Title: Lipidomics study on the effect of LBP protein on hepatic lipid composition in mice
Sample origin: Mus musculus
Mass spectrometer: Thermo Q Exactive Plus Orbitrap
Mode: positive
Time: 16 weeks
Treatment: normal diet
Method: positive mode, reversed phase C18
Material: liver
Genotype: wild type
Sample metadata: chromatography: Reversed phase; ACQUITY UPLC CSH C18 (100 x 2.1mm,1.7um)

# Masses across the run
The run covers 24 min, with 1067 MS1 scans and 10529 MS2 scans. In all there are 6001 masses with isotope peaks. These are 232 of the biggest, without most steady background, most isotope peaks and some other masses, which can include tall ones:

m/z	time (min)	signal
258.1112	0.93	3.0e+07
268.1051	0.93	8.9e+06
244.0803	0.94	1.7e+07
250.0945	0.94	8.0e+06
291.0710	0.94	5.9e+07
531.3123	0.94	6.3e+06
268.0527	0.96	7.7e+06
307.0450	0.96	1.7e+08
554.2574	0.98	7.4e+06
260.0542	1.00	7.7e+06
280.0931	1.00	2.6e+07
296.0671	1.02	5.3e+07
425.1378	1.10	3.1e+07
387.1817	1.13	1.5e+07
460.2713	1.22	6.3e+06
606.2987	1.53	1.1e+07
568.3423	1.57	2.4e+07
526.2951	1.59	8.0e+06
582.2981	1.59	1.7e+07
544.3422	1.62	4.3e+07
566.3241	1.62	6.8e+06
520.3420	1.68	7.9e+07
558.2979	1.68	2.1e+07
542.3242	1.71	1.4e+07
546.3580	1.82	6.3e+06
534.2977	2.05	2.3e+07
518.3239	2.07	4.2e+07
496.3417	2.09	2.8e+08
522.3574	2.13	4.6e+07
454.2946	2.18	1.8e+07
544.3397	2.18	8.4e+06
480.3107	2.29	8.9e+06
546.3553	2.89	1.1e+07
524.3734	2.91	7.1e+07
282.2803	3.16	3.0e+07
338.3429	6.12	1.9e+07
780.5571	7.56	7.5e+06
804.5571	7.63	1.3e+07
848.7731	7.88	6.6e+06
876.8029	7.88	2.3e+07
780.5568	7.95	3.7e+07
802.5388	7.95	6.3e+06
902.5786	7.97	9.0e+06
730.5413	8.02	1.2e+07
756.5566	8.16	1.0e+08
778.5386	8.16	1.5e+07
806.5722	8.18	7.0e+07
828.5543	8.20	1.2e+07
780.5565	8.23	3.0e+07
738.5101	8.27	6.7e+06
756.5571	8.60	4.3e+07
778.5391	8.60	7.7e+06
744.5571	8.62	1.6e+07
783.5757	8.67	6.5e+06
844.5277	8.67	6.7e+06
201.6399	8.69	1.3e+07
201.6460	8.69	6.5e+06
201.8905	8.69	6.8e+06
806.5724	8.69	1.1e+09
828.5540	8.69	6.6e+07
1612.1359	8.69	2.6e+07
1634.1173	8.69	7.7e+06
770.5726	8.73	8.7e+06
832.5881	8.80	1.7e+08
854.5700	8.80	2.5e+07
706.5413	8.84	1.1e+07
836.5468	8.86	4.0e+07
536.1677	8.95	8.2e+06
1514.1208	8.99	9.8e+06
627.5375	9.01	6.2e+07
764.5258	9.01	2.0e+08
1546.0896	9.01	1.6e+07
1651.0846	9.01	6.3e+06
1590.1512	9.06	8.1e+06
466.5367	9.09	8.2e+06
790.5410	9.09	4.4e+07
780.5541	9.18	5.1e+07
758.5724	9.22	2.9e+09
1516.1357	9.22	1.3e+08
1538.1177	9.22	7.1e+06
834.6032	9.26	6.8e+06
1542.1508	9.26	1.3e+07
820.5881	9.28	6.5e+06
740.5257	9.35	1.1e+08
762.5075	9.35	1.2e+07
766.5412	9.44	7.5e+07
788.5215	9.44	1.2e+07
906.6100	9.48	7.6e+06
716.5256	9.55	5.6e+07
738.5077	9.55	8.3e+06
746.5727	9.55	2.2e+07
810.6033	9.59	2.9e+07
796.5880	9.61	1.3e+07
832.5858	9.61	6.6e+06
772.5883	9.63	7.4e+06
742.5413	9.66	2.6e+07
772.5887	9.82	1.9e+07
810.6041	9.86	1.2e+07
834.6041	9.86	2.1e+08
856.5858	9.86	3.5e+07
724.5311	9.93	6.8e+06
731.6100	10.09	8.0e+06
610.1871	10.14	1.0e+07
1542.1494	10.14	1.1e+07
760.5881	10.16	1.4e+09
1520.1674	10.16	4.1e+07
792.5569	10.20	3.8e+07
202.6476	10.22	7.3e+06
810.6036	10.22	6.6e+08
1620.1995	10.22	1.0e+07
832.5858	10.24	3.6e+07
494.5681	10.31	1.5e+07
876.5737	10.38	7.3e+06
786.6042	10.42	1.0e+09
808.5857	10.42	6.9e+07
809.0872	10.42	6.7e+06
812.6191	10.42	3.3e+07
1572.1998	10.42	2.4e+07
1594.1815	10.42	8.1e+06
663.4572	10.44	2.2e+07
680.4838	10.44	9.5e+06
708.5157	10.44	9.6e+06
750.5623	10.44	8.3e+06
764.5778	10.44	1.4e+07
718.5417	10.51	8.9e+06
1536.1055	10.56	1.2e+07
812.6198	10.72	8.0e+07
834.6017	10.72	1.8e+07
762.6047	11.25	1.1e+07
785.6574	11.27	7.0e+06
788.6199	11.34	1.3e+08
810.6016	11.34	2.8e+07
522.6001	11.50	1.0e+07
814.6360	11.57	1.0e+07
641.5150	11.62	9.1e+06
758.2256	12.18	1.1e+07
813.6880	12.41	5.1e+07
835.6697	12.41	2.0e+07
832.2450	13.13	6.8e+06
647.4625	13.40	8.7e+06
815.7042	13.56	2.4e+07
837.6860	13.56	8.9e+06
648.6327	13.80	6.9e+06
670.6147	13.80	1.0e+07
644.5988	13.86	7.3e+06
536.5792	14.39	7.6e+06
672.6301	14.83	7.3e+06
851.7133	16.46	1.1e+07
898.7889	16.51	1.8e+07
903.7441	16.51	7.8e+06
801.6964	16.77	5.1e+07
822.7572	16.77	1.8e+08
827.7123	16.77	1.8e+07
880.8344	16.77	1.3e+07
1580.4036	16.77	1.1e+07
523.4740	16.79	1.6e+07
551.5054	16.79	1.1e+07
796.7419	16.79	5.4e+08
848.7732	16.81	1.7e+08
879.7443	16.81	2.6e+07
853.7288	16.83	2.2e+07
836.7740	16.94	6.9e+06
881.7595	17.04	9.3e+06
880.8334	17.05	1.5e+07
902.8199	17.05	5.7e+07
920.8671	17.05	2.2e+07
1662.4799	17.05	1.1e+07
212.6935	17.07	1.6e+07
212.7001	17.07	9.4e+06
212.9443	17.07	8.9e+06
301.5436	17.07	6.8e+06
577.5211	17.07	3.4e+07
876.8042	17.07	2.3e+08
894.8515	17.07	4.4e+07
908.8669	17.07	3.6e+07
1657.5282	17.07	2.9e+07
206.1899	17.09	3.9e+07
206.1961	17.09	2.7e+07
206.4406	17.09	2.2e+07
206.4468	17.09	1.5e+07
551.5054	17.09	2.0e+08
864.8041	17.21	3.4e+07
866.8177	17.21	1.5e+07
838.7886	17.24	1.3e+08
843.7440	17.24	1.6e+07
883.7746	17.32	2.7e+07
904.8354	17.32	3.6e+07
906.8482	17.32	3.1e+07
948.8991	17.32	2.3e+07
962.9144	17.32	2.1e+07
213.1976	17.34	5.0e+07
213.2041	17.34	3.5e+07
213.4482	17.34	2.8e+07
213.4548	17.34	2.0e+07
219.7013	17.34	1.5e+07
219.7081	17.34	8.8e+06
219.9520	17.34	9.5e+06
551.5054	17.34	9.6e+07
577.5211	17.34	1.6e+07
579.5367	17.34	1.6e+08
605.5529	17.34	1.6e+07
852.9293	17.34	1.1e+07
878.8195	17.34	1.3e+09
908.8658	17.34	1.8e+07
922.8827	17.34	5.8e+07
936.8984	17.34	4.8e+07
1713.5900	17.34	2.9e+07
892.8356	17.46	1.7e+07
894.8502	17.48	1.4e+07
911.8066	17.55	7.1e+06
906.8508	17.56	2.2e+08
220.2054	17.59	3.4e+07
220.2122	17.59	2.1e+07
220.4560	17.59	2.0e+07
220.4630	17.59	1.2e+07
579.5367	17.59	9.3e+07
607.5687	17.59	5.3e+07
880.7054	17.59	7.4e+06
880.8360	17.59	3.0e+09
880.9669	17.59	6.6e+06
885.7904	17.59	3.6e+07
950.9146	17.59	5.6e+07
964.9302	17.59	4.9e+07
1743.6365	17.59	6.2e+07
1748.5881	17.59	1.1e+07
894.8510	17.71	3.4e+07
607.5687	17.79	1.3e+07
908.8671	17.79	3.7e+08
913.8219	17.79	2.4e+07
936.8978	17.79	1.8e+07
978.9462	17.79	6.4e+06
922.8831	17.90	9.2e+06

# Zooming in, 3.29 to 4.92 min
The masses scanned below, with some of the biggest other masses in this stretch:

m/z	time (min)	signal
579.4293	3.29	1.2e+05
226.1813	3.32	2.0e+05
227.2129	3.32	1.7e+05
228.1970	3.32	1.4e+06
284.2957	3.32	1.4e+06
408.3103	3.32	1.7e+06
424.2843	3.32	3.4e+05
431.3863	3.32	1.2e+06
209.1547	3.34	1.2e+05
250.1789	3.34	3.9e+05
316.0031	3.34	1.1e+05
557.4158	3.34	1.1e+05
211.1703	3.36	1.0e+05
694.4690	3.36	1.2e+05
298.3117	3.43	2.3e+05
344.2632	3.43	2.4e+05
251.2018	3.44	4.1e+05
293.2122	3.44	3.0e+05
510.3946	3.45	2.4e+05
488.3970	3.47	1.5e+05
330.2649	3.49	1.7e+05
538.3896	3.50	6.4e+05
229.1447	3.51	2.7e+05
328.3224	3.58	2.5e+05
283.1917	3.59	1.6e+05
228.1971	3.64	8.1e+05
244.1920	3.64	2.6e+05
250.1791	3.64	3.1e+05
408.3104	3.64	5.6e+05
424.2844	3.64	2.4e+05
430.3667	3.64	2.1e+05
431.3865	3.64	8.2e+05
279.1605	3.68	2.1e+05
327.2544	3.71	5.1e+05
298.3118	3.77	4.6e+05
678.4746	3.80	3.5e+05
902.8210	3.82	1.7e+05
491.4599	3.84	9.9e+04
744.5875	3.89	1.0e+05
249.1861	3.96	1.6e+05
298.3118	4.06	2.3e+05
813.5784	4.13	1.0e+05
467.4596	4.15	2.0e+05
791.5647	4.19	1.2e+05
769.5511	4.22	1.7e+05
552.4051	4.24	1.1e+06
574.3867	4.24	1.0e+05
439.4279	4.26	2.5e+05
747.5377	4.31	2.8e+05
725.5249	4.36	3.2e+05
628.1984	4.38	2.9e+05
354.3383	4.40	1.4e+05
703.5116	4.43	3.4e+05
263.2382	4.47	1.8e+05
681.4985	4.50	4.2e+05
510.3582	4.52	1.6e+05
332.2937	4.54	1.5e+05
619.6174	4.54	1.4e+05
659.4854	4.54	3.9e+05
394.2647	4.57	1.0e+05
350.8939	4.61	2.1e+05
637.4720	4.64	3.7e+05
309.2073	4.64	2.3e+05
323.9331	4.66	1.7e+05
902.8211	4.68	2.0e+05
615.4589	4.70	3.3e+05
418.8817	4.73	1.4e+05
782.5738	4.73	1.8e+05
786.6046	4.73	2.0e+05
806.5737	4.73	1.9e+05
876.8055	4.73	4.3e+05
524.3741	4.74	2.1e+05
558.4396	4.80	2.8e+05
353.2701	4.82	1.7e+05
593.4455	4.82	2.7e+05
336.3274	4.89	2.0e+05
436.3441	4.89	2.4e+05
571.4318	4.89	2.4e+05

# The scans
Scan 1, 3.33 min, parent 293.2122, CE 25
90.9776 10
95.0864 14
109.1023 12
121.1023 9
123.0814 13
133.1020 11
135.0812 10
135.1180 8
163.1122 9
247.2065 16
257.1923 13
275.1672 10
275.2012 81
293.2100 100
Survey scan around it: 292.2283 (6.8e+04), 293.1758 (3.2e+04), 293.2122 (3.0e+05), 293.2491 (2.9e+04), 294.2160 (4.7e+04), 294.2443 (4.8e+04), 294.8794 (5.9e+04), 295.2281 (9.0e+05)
Mass differences fit 2 H2O to 257.1923, CH2O2 to 247.2065. Low-mass fragments fit 135.1180 C10H15+, 135.0812 C9H11O+, 133.1020 C10H13+, 123.0814 C8H11O+, 121.1023 C9H13+, 109.1023 C8H13+, 95.0864 C7H11+. No formula scored well. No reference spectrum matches.

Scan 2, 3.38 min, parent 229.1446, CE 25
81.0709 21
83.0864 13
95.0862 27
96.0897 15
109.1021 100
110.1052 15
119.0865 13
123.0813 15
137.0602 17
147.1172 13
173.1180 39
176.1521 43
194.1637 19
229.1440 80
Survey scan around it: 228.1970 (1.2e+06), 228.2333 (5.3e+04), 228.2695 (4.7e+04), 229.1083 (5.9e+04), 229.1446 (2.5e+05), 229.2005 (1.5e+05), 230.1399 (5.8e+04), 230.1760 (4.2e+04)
Ion C12H21O4+, likely [M+H]+ of C12H20O4; structure open. (p = 0.73) The spectrum may be mixed.
Annotated peaks:
81.0709 C6H9+
83.0864 C6H11+
95.0862 C7H11+
109.1021 C8H13+
119.0865 C9H11+
123.0813 C8H11O+
147.1172 C11H15+
173.1180 C9H17O3+ (C3H4O lost)
229.1440 C12H21O4+ (precursor)

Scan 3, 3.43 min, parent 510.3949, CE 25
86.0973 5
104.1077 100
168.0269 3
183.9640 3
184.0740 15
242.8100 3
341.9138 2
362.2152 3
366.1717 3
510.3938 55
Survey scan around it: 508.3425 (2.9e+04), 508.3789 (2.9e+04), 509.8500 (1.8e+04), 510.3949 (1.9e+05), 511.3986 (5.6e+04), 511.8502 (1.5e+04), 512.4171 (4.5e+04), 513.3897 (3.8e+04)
Ion C26H57NO6P+, likely [M+H]+ of C26H56NO6P; structure open. (p = 0.97). Likely class: Glycerophospholipids.
Annotated peaks:
86.0973 C5H12N+
104.1077 C5H14NO+
184.0740 C5H15NO4P+
510.3938 C26H57NO6P+ (precursor)

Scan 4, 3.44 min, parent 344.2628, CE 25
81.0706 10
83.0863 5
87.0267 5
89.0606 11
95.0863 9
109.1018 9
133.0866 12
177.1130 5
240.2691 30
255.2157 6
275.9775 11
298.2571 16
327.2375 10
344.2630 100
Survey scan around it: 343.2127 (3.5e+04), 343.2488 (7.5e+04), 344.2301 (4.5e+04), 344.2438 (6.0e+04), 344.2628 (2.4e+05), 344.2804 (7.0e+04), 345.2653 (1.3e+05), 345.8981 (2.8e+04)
Mass differences fit NH3 to 327.2375. Low-mass fragments fit 109.1018 C8H13+, 95.0863 C7H11+, 89.0606 C4H9O2+, 83.0863 C6H11+, 81.0706 C6H9+. Commonly read as 89.0606 (polyethylene glycol unit), though other structures fit. No formula scored well. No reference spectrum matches.

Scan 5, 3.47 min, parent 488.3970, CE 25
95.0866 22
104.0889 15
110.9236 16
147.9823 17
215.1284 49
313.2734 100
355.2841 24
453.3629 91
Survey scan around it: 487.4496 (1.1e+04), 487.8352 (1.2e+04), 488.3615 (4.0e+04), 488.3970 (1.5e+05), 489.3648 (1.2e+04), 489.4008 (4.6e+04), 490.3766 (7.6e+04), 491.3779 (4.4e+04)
Ion formula C27H54NO6+; adduct and structure open. A better scan would help confirm this.

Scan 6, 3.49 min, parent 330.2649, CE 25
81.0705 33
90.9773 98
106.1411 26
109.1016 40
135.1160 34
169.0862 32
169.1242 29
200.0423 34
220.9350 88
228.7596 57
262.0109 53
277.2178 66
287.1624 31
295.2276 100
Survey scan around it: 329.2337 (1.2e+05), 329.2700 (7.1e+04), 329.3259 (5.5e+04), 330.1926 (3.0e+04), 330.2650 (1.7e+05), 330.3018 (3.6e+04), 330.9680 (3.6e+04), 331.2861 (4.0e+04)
Best ion formula, uncertain: C18H36NO4+.

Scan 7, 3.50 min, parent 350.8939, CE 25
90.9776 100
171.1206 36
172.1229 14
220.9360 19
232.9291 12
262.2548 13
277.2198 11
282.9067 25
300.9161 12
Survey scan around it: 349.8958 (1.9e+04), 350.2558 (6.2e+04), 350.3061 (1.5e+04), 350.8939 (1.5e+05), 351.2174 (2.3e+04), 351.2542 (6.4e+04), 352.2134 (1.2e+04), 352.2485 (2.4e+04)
Reads as inorganic or metal-containing ion. (p = 0.80)

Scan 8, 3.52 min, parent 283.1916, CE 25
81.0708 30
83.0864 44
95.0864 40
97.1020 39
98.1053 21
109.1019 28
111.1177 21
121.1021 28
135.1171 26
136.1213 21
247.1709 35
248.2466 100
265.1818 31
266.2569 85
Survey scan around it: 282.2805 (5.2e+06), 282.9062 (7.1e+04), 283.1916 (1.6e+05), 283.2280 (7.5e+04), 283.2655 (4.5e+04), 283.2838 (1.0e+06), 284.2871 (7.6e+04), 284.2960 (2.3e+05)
Best ion formula, uncertain: C16H27O4+. (p = 0.69) The spectrum may be mixed.
Annotated peaks:
81.0708 C6H9+
83.0864 C6H11+
95.0864 C7H11+
97.1020 C7H13+
109.1019 C8H13+
111.1177 C8H15+
121.1021 C9H13+
135.1171 C10H15+
247.1709 C16H23O2+ (2 H2O lost)
265.1818 C16H25O3+ (H2O lost)

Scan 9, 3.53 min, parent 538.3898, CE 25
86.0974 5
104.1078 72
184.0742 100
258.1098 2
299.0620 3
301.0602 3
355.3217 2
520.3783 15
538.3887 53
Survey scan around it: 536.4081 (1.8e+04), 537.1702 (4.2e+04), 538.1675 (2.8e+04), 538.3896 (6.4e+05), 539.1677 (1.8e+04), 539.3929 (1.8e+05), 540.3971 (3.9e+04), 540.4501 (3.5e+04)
[M+H]+ of LPC 19:0, C27H56NO7P (rule-based lipid annotation).
Annotated peaks:
86.0974 C5H12N+
104.1078 C5H14NO+
184.0742 C5H15NO4P+
538.3887 C27H57NO7P+ (precursor)

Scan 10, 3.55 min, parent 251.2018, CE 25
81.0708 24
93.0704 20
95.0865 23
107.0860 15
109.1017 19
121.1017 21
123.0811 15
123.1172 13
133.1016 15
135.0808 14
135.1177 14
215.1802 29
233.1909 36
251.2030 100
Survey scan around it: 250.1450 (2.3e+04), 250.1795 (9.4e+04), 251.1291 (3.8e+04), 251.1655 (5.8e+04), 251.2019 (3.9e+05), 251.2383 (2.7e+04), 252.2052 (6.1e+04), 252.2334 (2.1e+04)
Ion formula C16H27O2+; adduct and structure open. (p = 1.00).
Annotated peaks:
81.0708 C6H9+
93.0704 C7H9+
95.0865 C7H11+
107.0860 C8H11+
109.1017 C8H13+
121.1017 C9H13+
123.0811 C8H11O+
123.1172 C9H15+
133.1016 C10H13+
135.0808 C9H11O+
135.1177 C10H15+
251.2030 C16H27O2+ (precursor)

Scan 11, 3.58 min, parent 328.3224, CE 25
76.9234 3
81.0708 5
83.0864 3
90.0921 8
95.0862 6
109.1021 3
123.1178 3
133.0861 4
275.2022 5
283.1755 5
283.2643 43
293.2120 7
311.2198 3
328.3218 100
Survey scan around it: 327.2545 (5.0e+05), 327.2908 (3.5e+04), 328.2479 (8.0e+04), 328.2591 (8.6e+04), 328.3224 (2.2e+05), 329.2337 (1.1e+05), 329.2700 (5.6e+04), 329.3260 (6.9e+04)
Low-mass fragments fit 123.1178 C9H15+, 109.1021 C8H13+, 95.0862 C7H11+, 90.0921 C4H12NO+, 83.0864 C6H11+, 81.0708 C6H9+. No formula scored well. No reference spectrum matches. The spectrum may be mixed.

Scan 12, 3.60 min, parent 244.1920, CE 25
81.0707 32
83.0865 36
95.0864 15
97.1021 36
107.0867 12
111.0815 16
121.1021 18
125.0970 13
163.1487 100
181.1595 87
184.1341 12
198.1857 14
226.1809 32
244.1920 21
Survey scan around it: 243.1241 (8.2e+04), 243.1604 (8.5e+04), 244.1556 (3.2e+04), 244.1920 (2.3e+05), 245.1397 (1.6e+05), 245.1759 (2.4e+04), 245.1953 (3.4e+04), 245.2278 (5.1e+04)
Ion formula C13H26NO3+; adduct and structure open. (p = 1.00).
Annotated peaks:
81.0707 C6H9+
83.0865 C6H11+
95.0864 C7H11+
97.1021 C7H13+
107.0867 C8H11+
111.0815 C7H11O+
121.1021 C9H13+
125.0970 C8H13O+
163.1487 C12H19+
181.1595 C12H21O+ (CH5NO2 lost)
184.1341 C10H18NO2+ (C3H8O lost)
244.1920 C13H26NO3+ (precursor)

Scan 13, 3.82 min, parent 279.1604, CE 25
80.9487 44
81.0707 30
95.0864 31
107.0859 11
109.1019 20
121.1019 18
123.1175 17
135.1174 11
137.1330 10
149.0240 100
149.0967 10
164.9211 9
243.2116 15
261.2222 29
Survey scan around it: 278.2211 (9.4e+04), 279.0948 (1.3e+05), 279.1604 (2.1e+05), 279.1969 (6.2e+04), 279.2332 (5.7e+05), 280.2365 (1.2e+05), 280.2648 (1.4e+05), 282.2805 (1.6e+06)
Ion C16H23O4+, likely [M+H]+ of C16H22O4; structure open. (p = 1.00).
Annotated peaks:
81.0707 C6H9+
95.0864 C7H11+
107.0859 C8H11+
109.1019 C8H13+
121.1019 C9H13+
123.1175 C9H15+
135.1174 C10H15+
137.1330 C10H17+
149.0240 C8H5O3+
149.0967 C10H13O+
Chance of each structure for C16H22O4 [M+H]+:
Dibutyl phthalate, CCCCOC(=O)c1ccccc1C(=O)OCCCC, p=12%
Octyl hydrogen phthalate, CCCCCCCCOC(=O)c1ccccc1C(=O)O, p=3%
other, p=85%

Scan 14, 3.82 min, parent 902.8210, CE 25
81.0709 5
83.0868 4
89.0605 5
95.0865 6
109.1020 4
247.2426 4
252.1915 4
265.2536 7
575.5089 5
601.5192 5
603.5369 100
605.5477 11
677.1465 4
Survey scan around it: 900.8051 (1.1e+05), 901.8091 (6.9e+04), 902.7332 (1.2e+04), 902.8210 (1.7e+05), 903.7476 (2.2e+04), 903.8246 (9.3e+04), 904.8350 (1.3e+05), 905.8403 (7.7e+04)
[M+NH4]+ of TG 54:3, C57H104O6 (rule-based lipid annotation). Sum composition; the individual chains are not resolved.
Annotated peaks:
81.0709 C6H9+
95.0865 C7H11+
109.1020 C8H13+
575.5089 C37H67O4+

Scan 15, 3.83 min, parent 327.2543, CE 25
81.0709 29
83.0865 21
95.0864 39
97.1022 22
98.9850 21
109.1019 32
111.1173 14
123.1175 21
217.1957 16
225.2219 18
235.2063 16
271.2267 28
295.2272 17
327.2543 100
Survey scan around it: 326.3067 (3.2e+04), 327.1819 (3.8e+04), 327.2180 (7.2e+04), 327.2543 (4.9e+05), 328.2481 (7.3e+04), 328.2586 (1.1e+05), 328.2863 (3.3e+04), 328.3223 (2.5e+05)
Ion formula C19H35O4+; adduct and structure open. (p = 0.98).
Annotated peaks:
81.0709 C6H9+
83.0865 C6H11+
95.0864 C7H11+
97.1022 C7H13+
109.1019 C8H13+
111.1173 C8H15+
123.1175 C9H15+
327.2543 C19H35O4+ (precursor)

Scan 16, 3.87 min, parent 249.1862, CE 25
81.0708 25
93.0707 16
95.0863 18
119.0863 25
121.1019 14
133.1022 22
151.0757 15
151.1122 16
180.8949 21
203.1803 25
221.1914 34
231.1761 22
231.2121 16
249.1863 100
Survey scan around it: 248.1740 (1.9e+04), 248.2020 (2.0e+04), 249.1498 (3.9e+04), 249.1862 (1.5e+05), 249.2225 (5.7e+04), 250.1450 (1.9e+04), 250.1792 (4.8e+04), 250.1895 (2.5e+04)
Ion formula C16H25O2+; adduct and structure open. (p = 0.99).
Annotated peaks:
81.0708 C6H9+
93.0707 C7H9+
95.0863 C7H11+
119.0863 C9H11+
121.1019 C9H13+
133.1022 C10H13+
151.0757 C9H11O2+ (C7H14 lost)
151.1122 C10H15O+ (C6H10O lost)
203.1803 C15H23+ (CH2O2 lost)
221.1914 C15H25O+ (CO lost)
231.1761 C16H23O+ (H2O lost)
249.1863 C16H25O2+ (precursor)

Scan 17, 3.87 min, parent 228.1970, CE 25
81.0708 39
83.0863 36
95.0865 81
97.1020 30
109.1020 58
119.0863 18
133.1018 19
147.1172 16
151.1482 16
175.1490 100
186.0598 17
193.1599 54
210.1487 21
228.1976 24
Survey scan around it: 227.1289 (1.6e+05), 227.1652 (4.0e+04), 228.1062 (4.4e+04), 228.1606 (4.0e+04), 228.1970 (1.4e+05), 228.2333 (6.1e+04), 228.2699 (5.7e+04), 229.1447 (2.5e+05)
Ion formula C13H26NO2+; adduct and structure open. (p = 1.00). Likely class: Fatty Acyls.
Annotated peaks:
81.0708 C6H9+
83.0863 C6H11+
95.0865 C7H11+
97.1020 C7H13+
109.1020 C8H13+
119.0863 C9H11+
133.1018 C10H13+
147.1172 C11H15+
175.1490 C13H19+ (2 H2O + NH3 lost)
193.1599 C13H21O+ (H2O + NH3 lost)
228.1976 C13H26NO2+ (precursor)

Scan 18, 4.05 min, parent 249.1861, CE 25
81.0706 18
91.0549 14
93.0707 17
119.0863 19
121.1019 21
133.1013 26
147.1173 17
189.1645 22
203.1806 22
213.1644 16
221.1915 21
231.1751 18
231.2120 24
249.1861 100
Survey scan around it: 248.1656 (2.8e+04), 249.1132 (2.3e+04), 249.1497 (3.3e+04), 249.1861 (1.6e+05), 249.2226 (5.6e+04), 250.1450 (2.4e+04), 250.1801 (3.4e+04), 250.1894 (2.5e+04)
Ion formula C16H25O2+; adduct and structure open. (p = 0.99).
Annotated peaks:
81.0706 C6H9+
91.0549 C7H7+
93.0707 C7H9+
119.0863 C9H11+
121.1019 C9H13+
133.1013 C10H13+
147.1173 C11H15+
189.1645 C14H21+ (C2H4O2 lost)
203.1806 C15H23+ (CH2O2 lost)
221.1915 C15H25O+ (CO lost)
249.1861 C16H25O2+ (precursor)

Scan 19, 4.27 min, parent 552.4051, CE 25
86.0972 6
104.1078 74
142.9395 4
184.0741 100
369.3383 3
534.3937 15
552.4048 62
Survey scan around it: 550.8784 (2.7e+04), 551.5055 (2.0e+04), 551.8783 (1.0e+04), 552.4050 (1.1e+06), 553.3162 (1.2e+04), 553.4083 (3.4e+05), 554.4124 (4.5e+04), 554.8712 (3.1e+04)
Fragments are those of a lysophosphatidylcholine. Mass fits LPC 20:0, C28H58NO7P, as [M+H]+.
Annotated peaks:
86.0972 C5H12N+
104.1078 C5H14NO+
184.0741 C5H15NO4P+
552.4048 C28H59NO7P+ (precursor)

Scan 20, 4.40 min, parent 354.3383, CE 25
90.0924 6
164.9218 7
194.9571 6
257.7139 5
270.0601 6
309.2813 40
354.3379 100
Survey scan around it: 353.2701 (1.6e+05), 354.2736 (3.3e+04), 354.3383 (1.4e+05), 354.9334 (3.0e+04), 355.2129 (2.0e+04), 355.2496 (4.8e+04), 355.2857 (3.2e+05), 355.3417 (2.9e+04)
Ion C22H44NO2+, likely [M+H]+ of C22H43NO2; structure open. (p = 0.94). Likely class: Fatty Acyls.
Annotated peaks:
90.0924 C4H12NO+
309.2813 C20H37O2+ (C2H7N lost)
354.3379 C22H44NO2+ (precursor)
Chance of each structure for C22H43NO2 [M+H]+:
2-(dimethylamino)ethyl (Z)-octadec-9-enoate, CCCCCCCCC=CCCCCCCCC(=O)OCCN(C)C, p=11%
1-(dimethylamino)ethyl (Z)-octadec-9-enoate, CCCCCCCCC=CCCCCCCCC(=O)OC(C)N(C)C, p=11%
other, p=78%

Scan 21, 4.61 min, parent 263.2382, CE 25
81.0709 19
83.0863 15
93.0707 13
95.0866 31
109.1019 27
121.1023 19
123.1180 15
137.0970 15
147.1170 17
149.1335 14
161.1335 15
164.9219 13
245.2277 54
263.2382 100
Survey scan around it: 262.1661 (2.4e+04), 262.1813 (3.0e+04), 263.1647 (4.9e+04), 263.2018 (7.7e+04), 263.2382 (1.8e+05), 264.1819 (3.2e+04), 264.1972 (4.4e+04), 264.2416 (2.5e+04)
Ion formula C18H31O+; adduct and structure open. (p = 1.00). Likely class: Fatty Acyls.
Annotated peaks:
81.0709 C6H9+
83.0863 C6H11+
93.0707 C7H9+
95.0866 C7H11+
109.1019 C8H13+
121.1023 C9H13+
123.1180 C9H15+
137.0970 C9H13O+
149.1335 C11H17+
161.1335 C12H17+
245.2277 C18H29+ (H2O lost)
263.2382 C18H31O+ (precursor)

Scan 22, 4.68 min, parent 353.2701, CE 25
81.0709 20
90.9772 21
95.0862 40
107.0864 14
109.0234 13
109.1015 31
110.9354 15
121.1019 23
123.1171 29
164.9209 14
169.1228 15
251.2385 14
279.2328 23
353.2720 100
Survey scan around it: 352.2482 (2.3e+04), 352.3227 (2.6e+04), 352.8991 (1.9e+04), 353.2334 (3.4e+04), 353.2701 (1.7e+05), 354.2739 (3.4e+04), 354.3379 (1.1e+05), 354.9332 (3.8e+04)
Best ion formula, uncertain: C21H37O4+. (p = 0.90).
Annotated peaks:
81.0709 C6H9+
95.0862 C7H11+
107.0864 C8H11+
109.1015 C8H13+
121.1019 C9H13+
123.1171 C9H15+
169.1228 C10H17O2+
251.2385 C17H31O+
353.2720 C21H37O4+ (precursor)

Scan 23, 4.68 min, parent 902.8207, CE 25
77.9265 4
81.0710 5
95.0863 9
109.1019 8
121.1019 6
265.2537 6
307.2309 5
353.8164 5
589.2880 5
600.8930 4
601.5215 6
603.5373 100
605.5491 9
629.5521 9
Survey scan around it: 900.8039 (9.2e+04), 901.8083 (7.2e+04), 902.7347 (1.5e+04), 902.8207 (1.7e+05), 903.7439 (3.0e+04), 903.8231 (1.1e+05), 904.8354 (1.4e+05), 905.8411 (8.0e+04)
Lipid: TG 54:3 (C57H104O6, [M+NH4]+).
Annotated peaks:
81.0710 C6H9+
95.0863 C7H11+
109.1019 C8H13+
121.1019 C9H13+

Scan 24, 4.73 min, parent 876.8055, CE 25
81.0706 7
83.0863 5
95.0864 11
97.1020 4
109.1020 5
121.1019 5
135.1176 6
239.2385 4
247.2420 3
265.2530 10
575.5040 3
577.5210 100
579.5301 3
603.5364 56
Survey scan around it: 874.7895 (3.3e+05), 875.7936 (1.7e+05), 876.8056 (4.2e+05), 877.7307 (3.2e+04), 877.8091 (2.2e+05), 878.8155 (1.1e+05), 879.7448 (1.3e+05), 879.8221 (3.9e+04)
[M+NH4]+ of TG 52:2, C55H102O6 (rule-based lipid annotation).
Annotated peaks:
81.0706 C6H9+
83.0863 C6H11+
95.0864 C7H11+
109.1020 C8H13+
121.1019 C9H13+
135.1176 C10H15+

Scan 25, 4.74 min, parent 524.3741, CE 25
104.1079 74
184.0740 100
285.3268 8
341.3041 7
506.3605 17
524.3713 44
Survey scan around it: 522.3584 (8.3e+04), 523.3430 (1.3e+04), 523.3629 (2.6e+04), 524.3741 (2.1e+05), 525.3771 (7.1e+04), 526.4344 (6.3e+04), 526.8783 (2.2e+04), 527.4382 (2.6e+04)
Fragments are those of a lysophosphatidylcholine. Mass fits LPC 18:0, C26H54NO7P, as [M+H]+.
Annotated peaks:
104.1079 C5H14NO+
184.0740 C5H15NO4P+
524.3713 C26H55NO7P+ (precursor)

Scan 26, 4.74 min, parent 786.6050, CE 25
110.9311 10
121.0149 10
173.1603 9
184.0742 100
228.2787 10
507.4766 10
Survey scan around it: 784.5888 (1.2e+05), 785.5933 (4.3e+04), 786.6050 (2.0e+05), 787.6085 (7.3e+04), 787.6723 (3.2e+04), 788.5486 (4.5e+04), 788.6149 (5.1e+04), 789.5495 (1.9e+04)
Level 3: PC 36:2 | C44H84NO8P | [M+H]+.
Annotated peaks:
121.0149 C3H5O5+
184.0742 C5H15NO4P+

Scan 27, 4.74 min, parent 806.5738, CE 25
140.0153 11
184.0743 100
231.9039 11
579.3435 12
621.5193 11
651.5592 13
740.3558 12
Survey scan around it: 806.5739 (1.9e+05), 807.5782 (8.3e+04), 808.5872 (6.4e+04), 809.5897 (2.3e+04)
[M+H]+ of PC 38:6, C46H80NO8P (rule-based lipid annotation).
Annotated peaks:
184.0743 C5H15NO4P+

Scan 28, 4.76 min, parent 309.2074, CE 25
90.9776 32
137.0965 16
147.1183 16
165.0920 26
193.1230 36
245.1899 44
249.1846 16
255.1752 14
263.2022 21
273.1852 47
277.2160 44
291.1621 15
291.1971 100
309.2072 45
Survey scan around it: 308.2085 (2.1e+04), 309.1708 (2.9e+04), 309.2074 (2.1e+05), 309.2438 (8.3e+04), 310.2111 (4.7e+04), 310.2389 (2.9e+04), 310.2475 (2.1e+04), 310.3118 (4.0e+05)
Ion formula C18H29O4+; adduct and structure open. (p = 0.98).
Annotated peaks:
137.0965 C9H13O+
147.1183 C11H15+
165.0920 C10H13O2+
193.1230 C12H17O2+
263.2022 C17H27O2+ (CH2O2 lost)
291.1971 C18H27O3+ (H2O lost)
309.2072 C18H29O4+ (precursor)

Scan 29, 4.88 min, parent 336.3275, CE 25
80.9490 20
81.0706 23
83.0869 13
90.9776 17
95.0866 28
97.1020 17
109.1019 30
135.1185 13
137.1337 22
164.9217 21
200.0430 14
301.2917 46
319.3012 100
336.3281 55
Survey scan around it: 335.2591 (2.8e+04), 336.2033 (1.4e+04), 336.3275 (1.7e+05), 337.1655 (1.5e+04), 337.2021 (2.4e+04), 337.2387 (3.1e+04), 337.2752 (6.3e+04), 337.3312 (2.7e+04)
Ion formula C22H42NO+; adduct and structure open. (p = 0.99).
Annotated peaks:
81.0706 C6H9+
83.0869 C6H11+
95.0866 C7H11+
97.1020 C7H13+
109.1019 C8H13+
135.1185 C10H15+
137.1337 C10H17+
301.2917 C22H37+ (H2O + NH3 lost)
319.3012 C22H39O+ (NH3 lost)
336.3281 C22H42NO+ (precursor)

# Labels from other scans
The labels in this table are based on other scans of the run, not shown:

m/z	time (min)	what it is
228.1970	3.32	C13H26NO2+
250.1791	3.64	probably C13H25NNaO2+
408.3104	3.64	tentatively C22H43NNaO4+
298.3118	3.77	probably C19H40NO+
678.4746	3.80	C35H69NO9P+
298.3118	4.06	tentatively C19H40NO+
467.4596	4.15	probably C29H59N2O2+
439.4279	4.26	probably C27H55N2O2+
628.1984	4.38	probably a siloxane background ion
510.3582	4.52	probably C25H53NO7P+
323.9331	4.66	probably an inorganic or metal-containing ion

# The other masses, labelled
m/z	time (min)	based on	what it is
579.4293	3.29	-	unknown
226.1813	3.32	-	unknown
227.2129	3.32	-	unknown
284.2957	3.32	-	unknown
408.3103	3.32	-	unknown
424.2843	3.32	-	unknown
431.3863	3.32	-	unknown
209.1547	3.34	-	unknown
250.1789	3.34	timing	probably [M+Na]+ of the molecule that gives 228.1970 (C13H25NO2)
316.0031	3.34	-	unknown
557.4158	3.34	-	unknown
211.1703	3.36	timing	probably [M+H-NH3]+ of the molecule that gives 228.1970 (C13H25NO2)
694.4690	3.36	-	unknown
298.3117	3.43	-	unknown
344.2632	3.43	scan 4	unknown
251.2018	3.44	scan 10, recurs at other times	C16H27O2+ (perhaps background, or a peak's tail)
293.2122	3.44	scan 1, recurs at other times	unknown (perhaps background, or a peak's tail)
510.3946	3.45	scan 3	probably C26H56NO6P [M+H]+
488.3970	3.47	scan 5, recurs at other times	probably C27H54NO6+ (perhaps background, or a peak's tail)
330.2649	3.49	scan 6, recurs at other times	tentatively C18H36NO4+ (perhaps background, or a peak's tail)
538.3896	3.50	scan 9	LPC 19:0, C27H56NO7P [M+H]+
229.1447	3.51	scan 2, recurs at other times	probably C12H20O4 [M+H]+ (the spectrum may be mixed) (perhaps background, or a peak's tail)
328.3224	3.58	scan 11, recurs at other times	unknown (perhaps background, or a peak's tail)
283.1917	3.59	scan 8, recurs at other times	tentatively C16H27O4+ (the spectrum may be mixed) (perhaps background, or a peak's tail)
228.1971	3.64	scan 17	C13H26NO2+
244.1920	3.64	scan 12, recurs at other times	C13H26NO3+ (perhaps background, or a peak's tail)
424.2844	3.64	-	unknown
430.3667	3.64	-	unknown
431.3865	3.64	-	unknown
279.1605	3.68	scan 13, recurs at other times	probably C16H22O4 [M+H]+ (perhaps background, or a peak's tail)
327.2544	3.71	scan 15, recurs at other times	C19H35O4+ (perhaps background, or a peak's tail)
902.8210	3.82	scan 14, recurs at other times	TG 54:3, C57H104O6 [M+NH4]+ (perhaps background, or a peak's tail)
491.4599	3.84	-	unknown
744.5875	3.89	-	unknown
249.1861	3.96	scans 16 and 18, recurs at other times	C16H25O2+ (perhaps background, or a peak's tail)
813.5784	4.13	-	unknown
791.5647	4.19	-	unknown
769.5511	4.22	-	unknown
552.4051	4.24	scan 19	LPC 20:0, C28H58NO7P [M+H]+
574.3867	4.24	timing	probably [M+Na]+ of the molecule that gives 552.4051 (LPC 20:0)
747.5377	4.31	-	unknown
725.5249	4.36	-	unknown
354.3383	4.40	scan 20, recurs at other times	probably C22H43NO2 [M+H]+ (perhaps background, or a peak's tail)
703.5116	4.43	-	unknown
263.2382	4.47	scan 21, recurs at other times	C18H31O+ (perhaps background, or a peak's tail)
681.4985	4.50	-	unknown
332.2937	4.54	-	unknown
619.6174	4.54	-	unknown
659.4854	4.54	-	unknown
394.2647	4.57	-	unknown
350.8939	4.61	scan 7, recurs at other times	probably an inorganic or metal-containing ion (perhaps background, or a peak's tail)
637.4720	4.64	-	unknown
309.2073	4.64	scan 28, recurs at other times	C18H29O4+ (perhaps background, or a peak's tail)
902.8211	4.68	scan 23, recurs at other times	TG 54:3, C57H104O6 [M+NH4]+ (perhaps background, or a peak's tail)
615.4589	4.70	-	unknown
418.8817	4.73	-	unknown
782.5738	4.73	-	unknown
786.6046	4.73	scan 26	PC 36:2, C44H84NO8P [M+H]+
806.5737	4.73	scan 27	PC 38:6, C46H80NO8P [M+H]+
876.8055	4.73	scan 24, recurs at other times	TG 52:2, C55H102O6 [M+NH4]+ (perhaps background, or a peak's tail)
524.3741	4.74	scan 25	LPC 18:0, C26H54NO7P [M+H]+
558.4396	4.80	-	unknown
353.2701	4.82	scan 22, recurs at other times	tentatively C21H37O4+ (perhaps background, or a peak's tail)
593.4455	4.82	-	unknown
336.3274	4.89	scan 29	C22H42NO+
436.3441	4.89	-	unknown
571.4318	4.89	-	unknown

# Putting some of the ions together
- At 3.32 min, 3 masses probably come from one molecule, C13H25NO2: 228.1970 [M+H]+, 250.1789 [M+Na]+ and 211.1703 [M+H-NH3]+.
- At 4.24 min, 2 masses probably come from one molecule, LPC 20:0 (C28H58NO7P): 552.4051 [M+H]+ and 574.3867 [M+Na]+.